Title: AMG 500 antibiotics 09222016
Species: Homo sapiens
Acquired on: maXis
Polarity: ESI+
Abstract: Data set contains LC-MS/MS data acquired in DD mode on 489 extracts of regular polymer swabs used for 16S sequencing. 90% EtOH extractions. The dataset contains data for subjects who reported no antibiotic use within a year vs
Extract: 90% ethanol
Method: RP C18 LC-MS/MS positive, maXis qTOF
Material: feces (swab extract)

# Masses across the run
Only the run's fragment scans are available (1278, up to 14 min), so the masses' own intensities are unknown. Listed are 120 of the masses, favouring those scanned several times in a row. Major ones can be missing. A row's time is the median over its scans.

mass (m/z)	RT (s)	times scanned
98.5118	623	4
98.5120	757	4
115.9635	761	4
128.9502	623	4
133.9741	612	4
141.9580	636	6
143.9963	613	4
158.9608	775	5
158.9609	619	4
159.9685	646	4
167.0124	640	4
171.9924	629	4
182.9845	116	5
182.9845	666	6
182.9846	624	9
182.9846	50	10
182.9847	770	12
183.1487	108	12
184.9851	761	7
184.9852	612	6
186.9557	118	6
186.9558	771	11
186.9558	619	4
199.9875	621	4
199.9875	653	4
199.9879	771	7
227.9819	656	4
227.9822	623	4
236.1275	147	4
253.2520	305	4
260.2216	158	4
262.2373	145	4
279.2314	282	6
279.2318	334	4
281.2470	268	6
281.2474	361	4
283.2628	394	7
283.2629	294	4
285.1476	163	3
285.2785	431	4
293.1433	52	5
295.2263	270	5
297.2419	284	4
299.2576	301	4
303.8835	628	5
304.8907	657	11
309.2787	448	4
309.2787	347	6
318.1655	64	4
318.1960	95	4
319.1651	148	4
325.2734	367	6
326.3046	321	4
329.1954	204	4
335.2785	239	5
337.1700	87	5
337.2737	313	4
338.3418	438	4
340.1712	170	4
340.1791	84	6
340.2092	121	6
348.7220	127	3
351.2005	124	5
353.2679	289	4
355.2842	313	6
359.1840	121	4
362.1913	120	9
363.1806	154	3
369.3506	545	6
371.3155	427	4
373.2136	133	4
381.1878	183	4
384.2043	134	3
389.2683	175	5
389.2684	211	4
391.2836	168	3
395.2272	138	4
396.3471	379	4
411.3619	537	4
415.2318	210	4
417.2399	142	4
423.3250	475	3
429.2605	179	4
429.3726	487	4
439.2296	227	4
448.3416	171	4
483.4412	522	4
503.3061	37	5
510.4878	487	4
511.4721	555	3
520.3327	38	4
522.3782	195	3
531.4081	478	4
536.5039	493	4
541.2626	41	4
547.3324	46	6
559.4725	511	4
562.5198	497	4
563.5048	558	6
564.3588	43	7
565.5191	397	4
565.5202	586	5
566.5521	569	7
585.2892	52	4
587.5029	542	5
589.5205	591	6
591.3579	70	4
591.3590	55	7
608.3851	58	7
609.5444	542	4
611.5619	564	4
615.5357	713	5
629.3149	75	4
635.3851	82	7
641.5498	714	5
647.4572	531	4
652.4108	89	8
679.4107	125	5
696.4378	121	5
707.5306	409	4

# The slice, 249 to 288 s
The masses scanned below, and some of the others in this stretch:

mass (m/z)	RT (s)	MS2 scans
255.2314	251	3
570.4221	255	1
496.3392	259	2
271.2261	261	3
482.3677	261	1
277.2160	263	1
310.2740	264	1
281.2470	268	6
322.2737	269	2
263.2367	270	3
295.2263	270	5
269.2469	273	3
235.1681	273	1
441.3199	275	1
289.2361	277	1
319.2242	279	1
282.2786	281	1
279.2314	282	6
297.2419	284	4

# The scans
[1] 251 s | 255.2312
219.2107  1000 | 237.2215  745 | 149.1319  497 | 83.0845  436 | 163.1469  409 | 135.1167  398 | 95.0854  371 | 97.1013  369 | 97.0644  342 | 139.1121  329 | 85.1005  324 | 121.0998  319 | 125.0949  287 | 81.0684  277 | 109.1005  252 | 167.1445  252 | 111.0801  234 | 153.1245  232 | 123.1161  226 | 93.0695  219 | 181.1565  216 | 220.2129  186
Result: Ion formula C16H31O2+; adduct and structure open. (p = 1.00).
Fragment ions: m/z 83.0845 C6H11+; m/z 85.1005 C6H13+; m/z 93.0695 C7H9+; m/z 95.0854 C7H11+; m/z 97.0644 C6H9O+; m/z 97.1013 C7H13+; m/z 109.1005 C8H13+; m/z 111.0801 C7H11O+; m/z 121.0998 C9H13+; m/z 123.1161 C9H15+; m/z 125.0949 C8H13O+; m/z 135.1167 C10H15+; m/z 139.1121 C9H15O+; m/z 219.2107 C16H27+; m/z 237.2215 C16H29O+

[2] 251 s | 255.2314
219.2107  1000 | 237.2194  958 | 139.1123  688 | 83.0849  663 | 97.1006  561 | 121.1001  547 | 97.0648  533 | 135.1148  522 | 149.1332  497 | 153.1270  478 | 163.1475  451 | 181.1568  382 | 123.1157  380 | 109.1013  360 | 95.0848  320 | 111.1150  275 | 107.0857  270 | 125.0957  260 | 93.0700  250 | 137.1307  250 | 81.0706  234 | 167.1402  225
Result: Ion formula C16H31O2+; adduct and structure open. (p = 1.00).
Fragment ions: m/z 83.0849 C6H11+; m/z 93.0700 C7H9+; m/z 95.0848 C7H11+; m/z 97.0648 C6H9O+; m/z 97.1006 C7H13+; m/z 107.0857 C8H11+; m/z 109.1013 C8H13+; m/z 121.1001 C9H13+; m/z 123.1157 C9H15+; m/z 125.0957 C8H13O+; m/z 153.1270 C10H17O+; m/z 219.2107 C16H27+; m/z 237.2194 C16H29O+

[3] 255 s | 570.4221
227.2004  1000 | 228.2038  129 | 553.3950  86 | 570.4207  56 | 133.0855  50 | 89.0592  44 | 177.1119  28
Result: Likely CCCCCCCCCCCC(=O)OCCOCCOCCOCCOCCOCCOCCOCCO or a close isomer (C28H56O10, [M+NH4]+). (p = 0.76). Likely class: Fatty Acyls.
Fragment ions: m/z 89.0592 C4H9O2+; m/z 133.0855 C6H13O3+; m/z 227.2004 C14H27O2+; m/z 553.3950 C28H57O10+; m/z 570.4207 C28H60NO10+ (precursor)

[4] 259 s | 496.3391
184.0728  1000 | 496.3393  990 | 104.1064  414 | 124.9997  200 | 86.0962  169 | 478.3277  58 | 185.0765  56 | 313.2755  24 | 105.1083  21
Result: Fragments are those of a lysophosphatidylcholine. Mass fits LPC 16:0, C24H50NO7P, as [M+H]+. The spectrum gives chain length, not branching or attachment site.
Fragment ions: m/z 86.0962 C5H12N+; m/z 104.1064 C5H14NO+; m/z 124.9997 C2H6O4P+; m/z 184.0728 C5H15NO4P+; m/z 478.3277 C24H49NO6P+; m/z 496.3393 C24H51NO7P+ (precursor)

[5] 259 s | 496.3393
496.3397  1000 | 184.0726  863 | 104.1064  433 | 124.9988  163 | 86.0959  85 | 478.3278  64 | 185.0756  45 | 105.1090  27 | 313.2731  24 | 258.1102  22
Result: Fragments are those of a lysophosphatidylcholine. Mass fits LPC 16:0, C24H50NO7P, as [M+H]+.
Fragment ions: m/z 86.0959 C5H12N+; m/z 104.1064 C5H14NO+; m/z 124.9988 C2H6O4P+; m/z 184.0726 C5H15NO4P+; m/z 478.3278 C24H49NO6P+; m/z 496.3397 C24H51NO7P+ (precursor)

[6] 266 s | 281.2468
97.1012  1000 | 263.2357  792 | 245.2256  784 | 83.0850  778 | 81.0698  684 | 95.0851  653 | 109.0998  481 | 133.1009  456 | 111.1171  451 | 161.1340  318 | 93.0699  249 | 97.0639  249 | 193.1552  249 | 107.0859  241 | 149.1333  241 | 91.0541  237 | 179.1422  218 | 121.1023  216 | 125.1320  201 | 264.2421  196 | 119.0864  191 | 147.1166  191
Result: C18H33O2+; most likely C18H32O2 as [M+H]+. No structure assigned. (p = 0.83). Likely class: Fatty Acyls.
Fragment ions: m/z 81.0698 C6H9+; m/z 83.0850 C6H11+; m/z 91.0541 C7H7+; m/z 93.0699 C7H9+; m/z 95.0851 C7H11+; m/z 97.0639 C6H9O+; m/z 97.1012 C7H13+; m/z 107.0859 C8H11+; m/z 109.0998 C8H13+; m/z 111.1171 C8H15+; m/z 125.1320 C9H17+; m/z 133.1009 C10H13+; m/z 147.1166 C11H15+; m/z 179.1422 C12H19O+; m/z 245.2256 C18H29+; m/z 263.2357 C18H31O+

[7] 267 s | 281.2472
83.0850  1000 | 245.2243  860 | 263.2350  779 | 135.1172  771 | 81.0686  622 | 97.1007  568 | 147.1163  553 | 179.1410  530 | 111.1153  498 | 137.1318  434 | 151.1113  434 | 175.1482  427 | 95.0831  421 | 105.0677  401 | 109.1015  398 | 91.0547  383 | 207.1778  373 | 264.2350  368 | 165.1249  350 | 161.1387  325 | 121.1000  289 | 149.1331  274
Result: Ion formula C18H33O2+; adduct and structure open. A better scan would help confirm this. (p = 0.97).
Fragment ions: m/z 81.0686 C6H9+; m/z 83.0850 C6H11+; m/z 91.0547 C7H7+; m/z 97.1007 C7H13+; m/z 109.1015 C8H13+; m/z 121.1000 C9H13+; m/z 135.1172 C10H15+; m/z 137.1318 C10H17+; m/z 147.1163 C11H15+; m/z 151.1113 C10H15O+; m/z 245.2243 C18H29+; m/z 263.2350 C18H31O+

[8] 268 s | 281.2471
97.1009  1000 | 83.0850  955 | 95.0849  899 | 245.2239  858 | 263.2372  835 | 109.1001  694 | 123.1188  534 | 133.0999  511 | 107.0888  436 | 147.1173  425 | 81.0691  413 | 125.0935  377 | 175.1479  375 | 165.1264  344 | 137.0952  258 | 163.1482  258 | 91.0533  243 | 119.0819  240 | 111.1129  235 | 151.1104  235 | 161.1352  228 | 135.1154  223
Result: Ion formula C18H33O2+; adduct and structure open. (p = 1.00). Likely class: Fatty Acyls.
Fragment ions: m/z 81.0691 C6H9+; m/z 83.0850 C6H11+; m/z 91.0533 C7H7+; m/z 95.0849 C7H11+; m/z 97.1009 C7H13+; m/z 109.1001 C8H13+; m/z 133.0999 C10H13+; m/z 135.1154 C10H15+; m/z 137.0952 C9H13O+; m/z 147.1173 C11H15+; m/z 151.1104 C10H15O+; m/z 163.1482 C12H19+; m/z 165.1264 C11H17O+; m/z 263.2372 C18H31O+

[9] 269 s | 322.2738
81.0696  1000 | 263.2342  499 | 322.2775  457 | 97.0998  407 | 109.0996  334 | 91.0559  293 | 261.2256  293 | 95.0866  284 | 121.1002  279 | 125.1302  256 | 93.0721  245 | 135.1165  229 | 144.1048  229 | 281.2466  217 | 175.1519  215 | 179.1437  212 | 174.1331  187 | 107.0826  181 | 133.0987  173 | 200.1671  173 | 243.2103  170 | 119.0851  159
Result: Ion formula C20H36NO2+; adduct and structure open.

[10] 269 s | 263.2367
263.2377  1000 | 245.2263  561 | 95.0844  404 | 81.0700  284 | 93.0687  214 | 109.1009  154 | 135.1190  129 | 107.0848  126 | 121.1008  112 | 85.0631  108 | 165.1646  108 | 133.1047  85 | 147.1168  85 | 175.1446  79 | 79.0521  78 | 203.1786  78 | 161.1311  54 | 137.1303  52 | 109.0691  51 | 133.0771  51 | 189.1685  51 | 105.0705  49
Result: Appears at about the same time as scan 6, and the two masses fit one molecule, C18H32O2, as [M+H]+ there and [M+H-H2O]+ here. From this scan alone: Neutral losses: H2O to 245.2263. Low-mass fragments fit 147.1168 C11H15+, 121.1008 C9H13+, 109.1009 C8H13+, 107.0848 C8H11+, 81.0700 C6H9+. No confident formula. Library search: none.

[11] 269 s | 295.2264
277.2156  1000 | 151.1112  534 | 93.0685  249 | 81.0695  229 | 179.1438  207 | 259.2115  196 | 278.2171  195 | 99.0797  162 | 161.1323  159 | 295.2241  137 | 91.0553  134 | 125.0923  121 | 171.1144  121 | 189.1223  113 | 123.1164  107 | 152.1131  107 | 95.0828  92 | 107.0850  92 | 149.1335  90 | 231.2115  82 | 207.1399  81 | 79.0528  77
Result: Ion formula C18H31O3+; adduct and structure open. (p = 1.00).
Fragment ions: m/z 81.0695 C6H9+; m/z 99.0797 C6H11O+; m/z 107.0850 C8H11+; m/z 123.1164 C9H15+; m/z 151.1112 C10H15O+; m/z 161.1323 C12H17+; m/z 277.2156 C18H29O2+; m/z 295.2241 C18H31O3+ (precursor)

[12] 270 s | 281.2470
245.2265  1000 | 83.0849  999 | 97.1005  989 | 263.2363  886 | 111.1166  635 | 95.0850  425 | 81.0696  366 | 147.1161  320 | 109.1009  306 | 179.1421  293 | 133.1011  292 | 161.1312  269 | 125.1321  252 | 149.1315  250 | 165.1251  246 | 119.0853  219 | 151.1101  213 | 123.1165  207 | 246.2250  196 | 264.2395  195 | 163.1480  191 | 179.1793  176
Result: Ion formula C18H33O2+; adduct and structure open. (p = 1.00). Likely class: Fatty Acyls.
Fragment ions: m/z 81.0696 C6H9+; m/z 83.0849 C6H11+; m/z 95.0850 C7H11+; m/z 97.1005 C7H13+; m/z 109.1009 C8H13+; m/z 111.1166 C8H15+; m/z 119.0853 C9H11+; m/z 123.1165 C9H15+; m/z 125.1321 C9H17+; m/z 133.1011 C10H13+; m/z 147.1161 C11H15+; m/z 149.1315 C11H17+; m/z 163.1480 C12H19+; m/z 179.1421 C12H19O+; m/z 179.1793 C13H23+; m/z 245.2265 C18H29+; m/z 263.2363 C18H31O+

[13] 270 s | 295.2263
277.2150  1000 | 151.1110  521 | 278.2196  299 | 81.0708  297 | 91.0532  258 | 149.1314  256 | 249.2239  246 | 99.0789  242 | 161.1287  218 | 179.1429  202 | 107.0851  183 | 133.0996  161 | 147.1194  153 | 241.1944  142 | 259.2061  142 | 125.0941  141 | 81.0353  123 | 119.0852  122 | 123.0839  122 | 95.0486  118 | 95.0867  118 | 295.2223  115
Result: Ion formula C18H31O3+; adduct and structure open. A better scan would help confirm this. (p = 0.98).
Fragment ions: m/z 91.0532 C7H7+; m/z 95.0486 C6H7O+; m/z 107.0851 C8H11+; m/z 119.0852 C9H11+; m/z 149.1314 C11H17+; m/z 151.1110 C10H15O+; m/z 179.1429 C12H19O+; m/z 241.1944 C18H25+; m/z 277.2150 C18H29O2+; m/z 295.2223 C18H31O3+ (precursor)

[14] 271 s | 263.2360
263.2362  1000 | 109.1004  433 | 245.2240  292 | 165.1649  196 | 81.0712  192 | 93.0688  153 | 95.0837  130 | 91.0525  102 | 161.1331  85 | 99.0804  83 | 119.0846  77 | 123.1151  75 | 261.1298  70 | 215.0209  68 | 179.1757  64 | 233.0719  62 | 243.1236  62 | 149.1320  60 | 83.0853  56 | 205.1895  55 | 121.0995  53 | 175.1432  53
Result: Comes out with scan 6, and the two masses fit one molecule, C18H32O2, as [M+H]+ there and [M+H-H2O]+ here. So this ion is probably C18H31O+.

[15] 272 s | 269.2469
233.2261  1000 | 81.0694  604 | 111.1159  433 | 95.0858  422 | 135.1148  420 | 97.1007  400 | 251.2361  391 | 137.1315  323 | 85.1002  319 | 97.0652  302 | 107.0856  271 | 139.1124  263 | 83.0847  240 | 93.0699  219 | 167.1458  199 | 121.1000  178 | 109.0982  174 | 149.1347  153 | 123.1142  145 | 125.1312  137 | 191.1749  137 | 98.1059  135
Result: Ion formula C17H33O2+; adduct and structure open. (p = 1.00).
Fragment ions: m/z 81.0694 C6H9+; m/z 83.0847 C6H11+; m/z 85.1002 C6H13+; m/z 93.0699 C7H9+; m/z 95.0858 C7H11+; m/z 97.0652 C6H9O+; m/z 97.1007 C7H13+; m/z 107.0856 C8H11+; m/z 111.1159 C8H15+; m/z 121.1000 C9H13+; m/z 125.1312 C9H17+; m/z 137.1315 C10H17+; m/z 233.2261 C17H29+; m/z 251.2361 C17H31O+

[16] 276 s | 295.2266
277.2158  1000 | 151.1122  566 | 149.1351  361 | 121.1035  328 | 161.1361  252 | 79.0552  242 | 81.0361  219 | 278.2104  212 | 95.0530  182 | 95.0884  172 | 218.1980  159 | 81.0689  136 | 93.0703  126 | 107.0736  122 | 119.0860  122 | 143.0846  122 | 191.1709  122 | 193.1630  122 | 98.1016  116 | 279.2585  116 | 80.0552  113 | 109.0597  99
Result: Ion formula C18H31O3+; adduct and structure open. Some main peaks are unassigned, so the spectrum may be mixed.

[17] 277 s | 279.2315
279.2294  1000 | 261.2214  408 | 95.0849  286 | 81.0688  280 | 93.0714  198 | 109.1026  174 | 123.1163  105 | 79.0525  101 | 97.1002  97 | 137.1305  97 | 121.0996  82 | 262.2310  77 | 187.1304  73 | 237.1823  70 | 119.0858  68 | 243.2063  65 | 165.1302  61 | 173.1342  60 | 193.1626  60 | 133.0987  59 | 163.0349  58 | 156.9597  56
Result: Ion formula C18H31O2+; adduct and structure open.

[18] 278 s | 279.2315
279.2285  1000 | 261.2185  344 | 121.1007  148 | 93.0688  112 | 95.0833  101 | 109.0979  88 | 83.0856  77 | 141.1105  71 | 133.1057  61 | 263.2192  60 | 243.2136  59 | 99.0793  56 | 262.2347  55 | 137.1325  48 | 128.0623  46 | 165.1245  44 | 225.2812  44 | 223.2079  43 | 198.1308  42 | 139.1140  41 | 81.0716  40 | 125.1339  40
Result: Low-mass fragments fit 137.1325 C10H17+, 121.1007 C9H13+, 93.0688 C7H9+, 83.0856 C6H11+. No confident formula. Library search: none.

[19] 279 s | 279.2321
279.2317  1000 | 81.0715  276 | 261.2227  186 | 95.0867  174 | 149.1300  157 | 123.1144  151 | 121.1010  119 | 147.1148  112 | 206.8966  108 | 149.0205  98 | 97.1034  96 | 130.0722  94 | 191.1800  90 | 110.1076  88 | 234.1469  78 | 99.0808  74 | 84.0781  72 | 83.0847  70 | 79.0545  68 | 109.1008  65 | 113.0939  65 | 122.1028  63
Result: Ion formula C18H31O2+; adduct and structure open.

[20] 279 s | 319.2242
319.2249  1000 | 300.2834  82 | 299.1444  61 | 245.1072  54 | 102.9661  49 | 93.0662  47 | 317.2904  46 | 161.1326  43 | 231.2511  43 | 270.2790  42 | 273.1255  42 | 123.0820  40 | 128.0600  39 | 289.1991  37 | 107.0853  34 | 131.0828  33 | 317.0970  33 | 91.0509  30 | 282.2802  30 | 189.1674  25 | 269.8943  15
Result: Ion formula C18H32NaO3+; adduct and structure open. This ion alone may not settle the call.

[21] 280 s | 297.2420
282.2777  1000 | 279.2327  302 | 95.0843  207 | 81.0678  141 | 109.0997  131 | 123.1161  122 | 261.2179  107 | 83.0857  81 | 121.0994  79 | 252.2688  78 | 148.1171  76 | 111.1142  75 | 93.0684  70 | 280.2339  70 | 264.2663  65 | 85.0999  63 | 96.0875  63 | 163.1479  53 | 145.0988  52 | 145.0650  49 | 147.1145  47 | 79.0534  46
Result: Ion formula C18H33O3+; adduct and structure open. Some main peaks are unassigned, so the spectrum may be mixed.

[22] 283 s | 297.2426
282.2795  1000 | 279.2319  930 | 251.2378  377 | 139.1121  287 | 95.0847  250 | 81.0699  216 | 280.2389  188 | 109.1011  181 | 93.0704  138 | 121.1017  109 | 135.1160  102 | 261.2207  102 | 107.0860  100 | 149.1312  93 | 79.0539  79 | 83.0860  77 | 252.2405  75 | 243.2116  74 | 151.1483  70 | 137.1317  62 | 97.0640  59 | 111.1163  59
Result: C18H33O3+; most likely C18H32O3 as [M+H]+. No structure assigned. (p = 0.86).
Fragment ions: m/z 79.0539 C6H7+; m/z 81.0699 C6H9+; m/z 83.0860 C6H11+; m/z 93.0704 C7H9+; m/z 95.0847 C7H11+; m/z 97.0640 C6H9O+; m/z 107.0860 C8H11+; m/z 109.1011 C8H13+; m/z 111.1163 C8H15+; m/z 121.1017 C9H13+; m/z 135.1160 C10H15+; m/z 137.1317 C10H17+; m/z 139.1121 C9H15O+; m/z 149.1312 C11H17+; m/z 151.1483 C11H19+; m/z 261.2207 C18H29O+; m/z 279.2319 C18H31O2+

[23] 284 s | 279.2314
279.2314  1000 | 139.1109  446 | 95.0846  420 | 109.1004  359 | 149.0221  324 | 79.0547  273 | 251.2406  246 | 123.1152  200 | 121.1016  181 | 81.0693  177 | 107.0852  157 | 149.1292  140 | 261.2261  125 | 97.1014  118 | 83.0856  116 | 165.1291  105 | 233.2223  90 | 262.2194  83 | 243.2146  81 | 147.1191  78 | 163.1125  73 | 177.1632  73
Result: Appears at about the same time as scan 22, and together they fit one molecule, C18H32O3, as [M+H]+ there and [M+H-H2O]+ here. So this ion is probably C18H31O2+.
Fragment ions: m/z 79.0547 C6H7+; m/z 81.0693 C6H9+; m/z 83.0856 C6H11+; m/z 95.0846 C7H11+; m/z 97.1014 C7H13+; m/z 107.0852 C8H11+; m/z 109.1004 C8H13+; m/z 121.1016 C9H13+; m/z 139.1109 C9H15O+; m/z 177.1632 C13H21+; m/z 279.2314 C18H31O2+ (precursor)

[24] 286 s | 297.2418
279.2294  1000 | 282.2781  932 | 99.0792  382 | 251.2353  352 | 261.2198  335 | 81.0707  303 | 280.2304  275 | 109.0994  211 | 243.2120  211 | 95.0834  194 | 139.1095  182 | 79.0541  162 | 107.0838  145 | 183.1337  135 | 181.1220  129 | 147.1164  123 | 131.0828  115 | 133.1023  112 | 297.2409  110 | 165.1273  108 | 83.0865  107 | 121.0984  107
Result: Ion formula C18H33O3+; adduct and structure open.

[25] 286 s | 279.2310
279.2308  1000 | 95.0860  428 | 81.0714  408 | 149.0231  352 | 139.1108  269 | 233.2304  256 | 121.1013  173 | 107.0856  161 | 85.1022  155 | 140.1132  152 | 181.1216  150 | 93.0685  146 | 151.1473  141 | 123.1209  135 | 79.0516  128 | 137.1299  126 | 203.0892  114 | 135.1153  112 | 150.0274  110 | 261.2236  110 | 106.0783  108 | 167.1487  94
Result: Elutes with scan 22, and the two masses fit one molecule, C18H32O3, as [M+H]+ there and [M+H-H2O]+ here. The ion is then C18H31O2+.

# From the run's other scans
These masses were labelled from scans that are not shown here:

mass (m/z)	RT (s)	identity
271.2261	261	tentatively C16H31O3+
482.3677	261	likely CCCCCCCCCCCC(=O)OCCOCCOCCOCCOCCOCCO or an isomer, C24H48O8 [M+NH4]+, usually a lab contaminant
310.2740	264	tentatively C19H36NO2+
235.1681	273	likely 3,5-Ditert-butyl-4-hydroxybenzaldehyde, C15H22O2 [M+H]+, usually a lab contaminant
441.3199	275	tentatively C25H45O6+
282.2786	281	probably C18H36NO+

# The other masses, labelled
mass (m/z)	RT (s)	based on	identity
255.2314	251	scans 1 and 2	C16H31O2+
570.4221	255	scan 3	likely CCCCCCCCCCCC(=O)OCCOCCOCCOCCOCCOCCOCCOCCO or an isomer, C28H56O10 [M+NH4]+, usually a lab contaminant
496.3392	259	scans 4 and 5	LPC 16:0, C24H50NO7P [M+H]+
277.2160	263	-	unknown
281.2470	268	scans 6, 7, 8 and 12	probably C18H32O2 [M+H]+
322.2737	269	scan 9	probably C20H36NO2+
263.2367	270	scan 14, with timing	probably [M+H-H2O]+ of the molecule that gives 281.2470 (C18H32O2)
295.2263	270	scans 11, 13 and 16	C18H31O3+
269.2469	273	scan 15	C17H33O2+
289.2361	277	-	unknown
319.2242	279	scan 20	probably C18H32NaO3+
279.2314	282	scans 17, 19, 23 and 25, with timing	probably [M+H-H2O]+ of the molecule that gives 297.2419 (C18H32O3)
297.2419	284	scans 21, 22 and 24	probably C18H32O3 [M+H]+

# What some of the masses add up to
- At 268 s, 2 masses probably come from one molecule, C18H32O2: 281.2470 [M+H]+ and 263.2367 [M+H-H2O]+.
- At 284 s, 2 masses probably come from one molecule, C18H32O3: 297.2419 [M+H]+ and 279.2314 [M+H-H2O]+.